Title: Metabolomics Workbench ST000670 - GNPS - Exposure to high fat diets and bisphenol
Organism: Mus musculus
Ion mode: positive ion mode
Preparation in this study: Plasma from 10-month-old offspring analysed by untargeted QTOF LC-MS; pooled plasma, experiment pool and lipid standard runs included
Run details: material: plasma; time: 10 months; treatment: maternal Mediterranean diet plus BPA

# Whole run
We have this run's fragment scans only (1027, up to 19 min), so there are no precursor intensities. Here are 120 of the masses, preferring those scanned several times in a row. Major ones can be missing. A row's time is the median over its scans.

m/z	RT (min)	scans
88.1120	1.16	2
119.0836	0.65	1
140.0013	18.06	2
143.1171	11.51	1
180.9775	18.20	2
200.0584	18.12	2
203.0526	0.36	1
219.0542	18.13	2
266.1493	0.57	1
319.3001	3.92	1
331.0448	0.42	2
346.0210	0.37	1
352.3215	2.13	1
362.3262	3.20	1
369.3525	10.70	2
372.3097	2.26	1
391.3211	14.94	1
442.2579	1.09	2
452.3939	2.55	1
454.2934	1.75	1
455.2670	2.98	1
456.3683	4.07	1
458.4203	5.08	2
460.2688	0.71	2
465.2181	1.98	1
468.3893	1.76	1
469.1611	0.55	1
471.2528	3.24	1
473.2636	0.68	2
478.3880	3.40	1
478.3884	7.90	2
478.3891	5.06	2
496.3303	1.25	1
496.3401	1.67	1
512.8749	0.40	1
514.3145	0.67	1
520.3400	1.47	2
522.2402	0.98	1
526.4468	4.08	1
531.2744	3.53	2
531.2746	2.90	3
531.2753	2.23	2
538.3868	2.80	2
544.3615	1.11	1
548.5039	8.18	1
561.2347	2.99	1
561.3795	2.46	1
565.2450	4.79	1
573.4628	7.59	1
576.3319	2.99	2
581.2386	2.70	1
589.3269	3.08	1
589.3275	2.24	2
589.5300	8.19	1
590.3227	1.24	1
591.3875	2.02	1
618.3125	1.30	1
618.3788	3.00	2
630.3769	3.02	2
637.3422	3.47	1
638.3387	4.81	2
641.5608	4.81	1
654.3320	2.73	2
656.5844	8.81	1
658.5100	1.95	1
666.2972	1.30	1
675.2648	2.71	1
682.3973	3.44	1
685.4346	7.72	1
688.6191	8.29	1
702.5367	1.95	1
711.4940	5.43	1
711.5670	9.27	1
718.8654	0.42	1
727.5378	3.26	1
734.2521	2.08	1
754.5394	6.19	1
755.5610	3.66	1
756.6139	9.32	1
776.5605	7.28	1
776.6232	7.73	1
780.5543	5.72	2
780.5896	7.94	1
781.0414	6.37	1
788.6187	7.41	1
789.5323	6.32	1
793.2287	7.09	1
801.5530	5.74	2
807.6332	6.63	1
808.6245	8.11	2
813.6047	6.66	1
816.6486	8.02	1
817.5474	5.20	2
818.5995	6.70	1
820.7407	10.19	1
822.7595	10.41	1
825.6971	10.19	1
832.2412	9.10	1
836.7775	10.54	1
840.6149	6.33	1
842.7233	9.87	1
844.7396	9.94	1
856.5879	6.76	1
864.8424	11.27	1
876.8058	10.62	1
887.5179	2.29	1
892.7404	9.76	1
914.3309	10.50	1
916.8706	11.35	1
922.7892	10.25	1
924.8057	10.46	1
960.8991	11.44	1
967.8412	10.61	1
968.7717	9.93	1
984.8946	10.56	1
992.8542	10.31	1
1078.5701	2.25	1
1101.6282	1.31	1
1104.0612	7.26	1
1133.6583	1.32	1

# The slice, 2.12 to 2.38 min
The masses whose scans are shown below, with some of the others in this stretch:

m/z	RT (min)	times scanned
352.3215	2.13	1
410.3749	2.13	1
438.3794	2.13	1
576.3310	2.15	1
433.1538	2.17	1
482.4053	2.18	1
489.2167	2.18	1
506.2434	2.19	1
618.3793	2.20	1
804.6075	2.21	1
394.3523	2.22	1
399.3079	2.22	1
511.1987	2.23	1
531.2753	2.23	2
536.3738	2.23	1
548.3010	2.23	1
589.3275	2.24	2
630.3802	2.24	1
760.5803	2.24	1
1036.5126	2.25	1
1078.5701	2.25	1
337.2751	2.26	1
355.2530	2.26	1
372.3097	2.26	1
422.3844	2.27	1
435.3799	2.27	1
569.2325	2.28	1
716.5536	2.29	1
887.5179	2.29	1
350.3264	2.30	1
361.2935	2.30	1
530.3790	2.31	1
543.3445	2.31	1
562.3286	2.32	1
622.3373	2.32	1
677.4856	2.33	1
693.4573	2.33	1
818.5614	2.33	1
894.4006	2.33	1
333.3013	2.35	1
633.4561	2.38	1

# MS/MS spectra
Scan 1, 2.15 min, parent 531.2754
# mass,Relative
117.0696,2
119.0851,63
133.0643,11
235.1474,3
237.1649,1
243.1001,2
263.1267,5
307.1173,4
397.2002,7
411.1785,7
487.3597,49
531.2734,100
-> Tentative composition C33H39O6+. This ion alone may not settle the call.

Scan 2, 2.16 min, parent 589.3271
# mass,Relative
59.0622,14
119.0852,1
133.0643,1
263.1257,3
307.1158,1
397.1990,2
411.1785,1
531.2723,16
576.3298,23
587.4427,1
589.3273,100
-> Tentative composition C35H45N2O6+. This ion alone may not settle the call.

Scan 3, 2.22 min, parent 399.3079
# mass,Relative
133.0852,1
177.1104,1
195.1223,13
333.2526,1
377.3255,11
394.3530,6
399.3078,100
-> Tentative composition C21H44NaO5+. This ion alone may not settle the call.

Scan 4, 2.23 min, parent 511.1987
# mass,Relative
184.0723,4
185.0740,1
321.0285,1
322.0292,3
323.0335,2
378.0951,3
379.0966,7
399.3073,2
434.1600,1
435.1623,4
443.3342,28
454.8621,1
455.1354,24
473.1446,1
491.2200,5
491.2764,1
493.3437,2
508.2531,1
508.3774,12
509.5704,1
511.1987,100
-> Mass differences fit C4H8 to 455.1354. Tentative composition C23H38NaO7P2+. This ion alone may not settle the call.

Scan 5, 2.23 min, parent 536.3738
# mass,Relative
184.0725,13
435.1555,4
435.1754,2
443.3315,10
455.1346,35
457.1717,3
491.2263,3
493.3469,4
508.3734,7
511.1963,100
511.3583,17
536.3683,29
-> The ion is C27H55NO7P+. Much of the strong signal is not assigned to this ion.

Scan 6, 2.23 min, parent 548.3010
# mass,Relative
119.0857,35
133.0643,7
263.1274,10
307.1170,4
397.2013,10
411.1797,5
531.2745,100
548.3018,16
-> Mass differences fit NH3 to 531.2745. C33H42NO6+; most likely C33H38O6 as [M+NH4]+. No structure assigned.

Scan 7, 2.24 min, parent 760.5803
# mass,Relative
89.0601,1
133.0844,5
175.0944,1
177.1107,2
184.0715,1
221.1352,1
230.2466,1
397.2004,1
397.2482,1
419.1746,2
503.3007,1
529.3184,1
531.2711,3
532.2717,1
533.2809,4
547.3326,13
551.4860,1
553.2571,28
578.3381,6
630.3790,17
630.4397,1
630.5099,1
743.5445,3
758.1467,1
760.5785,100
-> Tentative composition C38H82NO13+. This scan alone may not settle the call.

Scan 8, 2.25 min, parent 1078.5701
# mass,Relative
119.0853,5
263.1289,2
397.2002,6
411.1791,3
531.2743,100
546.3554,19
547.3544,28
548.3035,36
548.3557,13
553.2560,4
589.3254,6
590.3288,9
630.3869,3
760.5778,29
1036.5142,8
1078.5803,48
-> Comes out with scan 6, and the two masses fit one molecule, C33H38O6, as [M+NH4]+ there and [2M+NH4]+ here. The ion is then C66H80NO12+.

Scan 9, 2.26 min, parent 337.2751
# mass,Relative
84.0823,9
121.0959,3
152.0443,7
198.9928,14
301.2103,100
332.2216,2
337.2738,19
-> Tentative composition C21H37O3+. This scan alone may not settle the call. Much of the strong signal is not assigned to this ion.

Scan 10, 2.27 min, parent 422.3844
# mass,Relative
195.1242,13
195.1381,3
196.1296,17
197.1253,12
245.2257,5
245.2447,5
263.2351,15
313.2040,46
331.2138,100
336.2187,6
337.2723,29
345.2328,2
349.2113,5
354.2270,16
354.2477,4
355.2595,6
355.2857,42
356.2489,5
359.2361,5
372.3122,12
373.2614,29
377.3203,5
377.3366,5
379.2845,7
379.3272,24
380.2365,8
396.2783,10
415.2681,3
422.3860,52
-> Tentative composition C23H52NO5+. This spectrum alone may not be enough to confirm it. Much of the strong signal is not assigned to this ion.

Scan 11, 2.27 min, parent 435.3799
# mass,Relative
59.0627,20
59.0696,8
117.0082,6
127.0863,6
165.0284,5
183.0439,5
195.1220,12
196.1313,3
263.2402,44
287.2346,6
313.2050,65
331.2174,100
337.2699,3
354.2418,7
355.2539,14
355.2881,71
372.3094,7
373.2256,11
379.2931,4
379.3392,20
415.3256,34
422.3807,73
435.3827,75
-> The ion is C23H51N2O5+. This ion alone may not settle the call. Much of the strong signal is not assigned to this ion.

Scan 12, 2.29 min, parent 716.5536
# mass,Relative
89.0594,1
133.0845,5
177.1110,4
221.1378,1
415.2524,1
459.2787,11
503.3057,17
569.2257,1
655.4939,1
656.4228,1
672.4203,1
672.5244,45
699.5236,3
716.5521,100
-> Assigned product ions: 503.3057 C22H47O12+, 459.2787 C20H43O11+, 177.1110 C8H17O4+, 133.0845 C6H13O3+. Tentative composition C36H78NO12+.

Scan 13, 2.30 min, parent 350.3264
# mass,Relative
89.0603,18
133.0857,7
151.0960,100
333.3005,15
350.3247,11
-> Mass differences fit NH3 to 333.3005. Tentatively 2-[2-(2-tridecoxyethoxy)ethoxy]ethanol, CCCCCCCCCCCCCOCCOCCOCCO or a related isomer (C19H40O4, [M+NH4]+). Class: Organooxygen compounds.

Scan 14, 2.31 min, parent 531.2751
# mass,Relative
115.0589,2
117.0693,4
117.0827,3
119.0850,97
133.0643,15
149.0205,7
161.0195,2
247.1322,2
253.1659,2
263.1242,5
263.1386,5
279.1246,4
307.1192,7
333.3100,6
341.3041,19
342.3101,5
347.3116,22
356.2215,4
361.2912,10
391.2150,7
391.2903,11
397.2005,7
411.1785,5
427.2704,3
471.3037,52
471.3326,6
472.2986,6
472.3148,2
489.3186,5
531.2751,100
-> Appears at about the same time as scan 6, and the two masses fit one molecule, C33H38O6, as [M+NH4]+ there and [M+H]+ here. The ion is then C33H39O6+.

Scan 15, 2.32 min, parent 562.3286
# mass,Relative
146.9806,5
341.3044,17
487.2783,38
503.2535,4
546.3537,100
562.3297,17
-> Tentative composition C26H54KNO7P+. This ion alone may not settle the call. Much of the strong signal is not assigned to this ion.

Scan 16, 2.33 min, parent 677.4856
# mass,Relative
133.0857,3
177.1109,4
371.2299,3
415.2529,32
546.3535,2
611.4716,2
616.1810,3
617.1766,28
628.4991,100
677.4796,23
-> Tentative composition C34H70NaO11+. This ion alone may not settle the call. Much of the strong signal is not assigned to this ion.

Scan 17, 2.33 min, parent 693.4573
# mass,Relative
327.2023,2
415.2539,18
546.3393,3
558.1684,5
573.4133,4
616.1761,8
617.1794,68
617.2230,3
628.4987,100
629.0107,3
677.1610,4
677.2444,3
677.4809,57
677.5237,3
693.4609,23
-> Tentative composition C34H70KO11+. This ion alone may not settle the call. Much of the strong signal is not assigned to this ion.

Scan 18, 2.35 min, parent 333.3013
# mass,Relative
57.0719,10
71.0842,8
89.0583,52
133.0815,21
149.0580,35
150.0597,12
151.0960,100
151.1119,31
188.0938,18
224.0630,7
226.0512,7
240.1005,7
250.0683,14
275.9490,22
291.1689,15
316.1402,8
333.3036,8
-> Comes out with scan 13, and the two masses fit one molecule, C19H40O4, as [M+NH4]+ there and [M+H]+ here. That would make the ion C19H41O4+.
Candidates for C19H40O4 [M+H]+, with the chance of each: 2-[2-(2-tridecoxyethoxy)ethoxy]ethanol, CCCCCCCCCCCCCOCCOCCOCCO: 39%; 1-[2-[2-(2-pentoxyethoxy)ethoxy]ethoxy]octane, CCCCCCCCOCCOCCOCCOCCCCC: 4%; 2-[2-(2-tridecan-6-yloxyethoxy)ethoxy]ethanol, CCCCCCCC(CCCCC)OCCOCCOCCO: 4%; 2-[2-(2-tridecan-2-yloxyethoxy)ethoxy]ethanol, CCCCCCCCCCCC(C)OCCOCCOCCO: 3%; 2-[2-[2-(2-pentyloctoxy)ethoxy]ethoxy]ethanol, CCCCCCC(CCCCC)COCCOCCOCCO: 3%; none of these: 47%

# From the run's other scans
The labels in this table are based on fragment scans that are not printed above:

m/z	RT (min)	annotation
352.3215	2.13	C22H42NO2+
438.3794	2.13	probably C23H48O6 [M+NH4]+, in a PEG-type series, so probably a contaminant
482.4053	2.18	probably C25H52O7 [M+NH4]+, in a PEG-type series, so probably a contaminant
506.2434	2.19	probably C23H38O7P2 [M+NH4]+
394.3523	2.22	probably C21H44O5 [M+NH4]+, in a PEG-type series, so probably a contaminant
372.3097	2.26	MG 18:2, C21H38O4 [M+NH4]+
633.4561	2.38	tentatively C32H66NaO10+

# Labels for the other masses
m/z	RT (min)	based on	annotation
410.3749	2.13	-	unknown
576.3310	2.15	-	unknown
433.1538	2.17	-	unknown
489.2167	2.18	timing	probably [M+H]+ of the molecule that gives 506.2434 (C23H38O7P2)
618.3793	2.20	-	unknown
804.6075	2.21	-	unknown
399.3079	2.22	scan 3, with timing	probably [M+Na]+ of the molecule that gives 394.3523 (C21H44O5), in a PEG-type series, so probably a contaminant
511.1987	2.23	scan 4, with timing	probably [M+Na]+ of the molecule that gives 506.2434 (C23H38O7P2)
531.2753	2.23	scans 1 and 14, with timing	probably [M+H]+ of the molecule that gives 548.3010 (C33H38O6)
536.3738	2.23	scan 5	probably C27H55NO7P+ (the spectrum may be mixed)
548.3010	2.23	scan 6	probably C33H38O6 [M+NH4]+
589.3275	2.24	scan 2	tentatively C35H45N2O6+
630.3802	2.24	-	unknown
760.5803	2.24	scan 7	tentatively C38H82NO13+
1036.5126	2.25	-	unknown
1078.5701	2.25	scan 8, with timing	probably [2M+NH4]+ of the molecule that gives 548.3010 (C33H38O6)
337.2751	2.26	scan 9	tentatively C21H37O3+ (the spectrum may be mixed)
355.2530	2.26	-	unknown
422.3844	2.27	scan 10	tentatively C23H52NO5+ (the spectrum may be mixed)
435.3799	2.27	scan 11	probably C23H51N2O5+ (the spectrum may be mixed)
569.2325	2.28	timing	probably [M+K]+ of the molecule that gives 548.3010 (C33H38O6)
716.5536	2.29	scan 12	tentatively C36H78NO12+
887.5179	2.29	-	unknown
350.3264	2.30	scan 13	tentatively 2-[2-(2-tridecoxyethoxy)ethoxy]ethanol or an isomer, C19H40O4 [M+NH4]+, usually a lab contaminant
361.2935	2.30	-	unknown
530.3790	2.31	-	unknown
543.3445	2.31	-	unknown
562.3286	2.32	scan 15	tentatively C26H54KNO7P+ (the spectrum may be mixed)
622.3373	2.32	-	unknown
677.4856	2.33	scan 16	tentatively C34H70NaO11+ (the spectrum may be mixed)
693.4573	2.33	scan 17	tentatively C34H70KO11+ (the spectrum may be mixed)
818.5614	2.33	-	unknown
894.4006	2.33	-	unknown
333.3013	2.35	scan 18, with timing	probably [M+H]+ of the molecule that gives 350.3264 (tentatively 2-[2-(2-tridecoxyethoxy)ethoxy]ethanol or an isomer), usually a lab contaminant

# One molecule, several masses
- At 2.19 min, 3 masses probably come from one molecule, C23H38O7P2: 506.2434 [M+NH4]+, 489.2167 [M+H]+ and 511.1987 [M+Na]+.
- At 2.22 min, 2 masses probably come from one molecule, C21H44O5, in a PEG-type series, so probably a contaminant: 394.3523 [M+NH4]+ and 399.3079 [M+Na]+.
- At 2.23 min, 4 masses probably come from one molecule, C33H38O6: 548.3010 [M+NH4]+, 531.2753 [M+H]+, 569.2325 [M+K]+ and 1078.5701 [2M+NH4]+.
- At 2.30 min, 2 masses probably come from one molecule, tentatively 2-[2-(2-tridecoxyethoxy)ethoxy]ethanol or an isomer (C19H40O4), usually a lab contaminant: 350.3264 [M+NH4]+ and 333.3013 [M+H]+.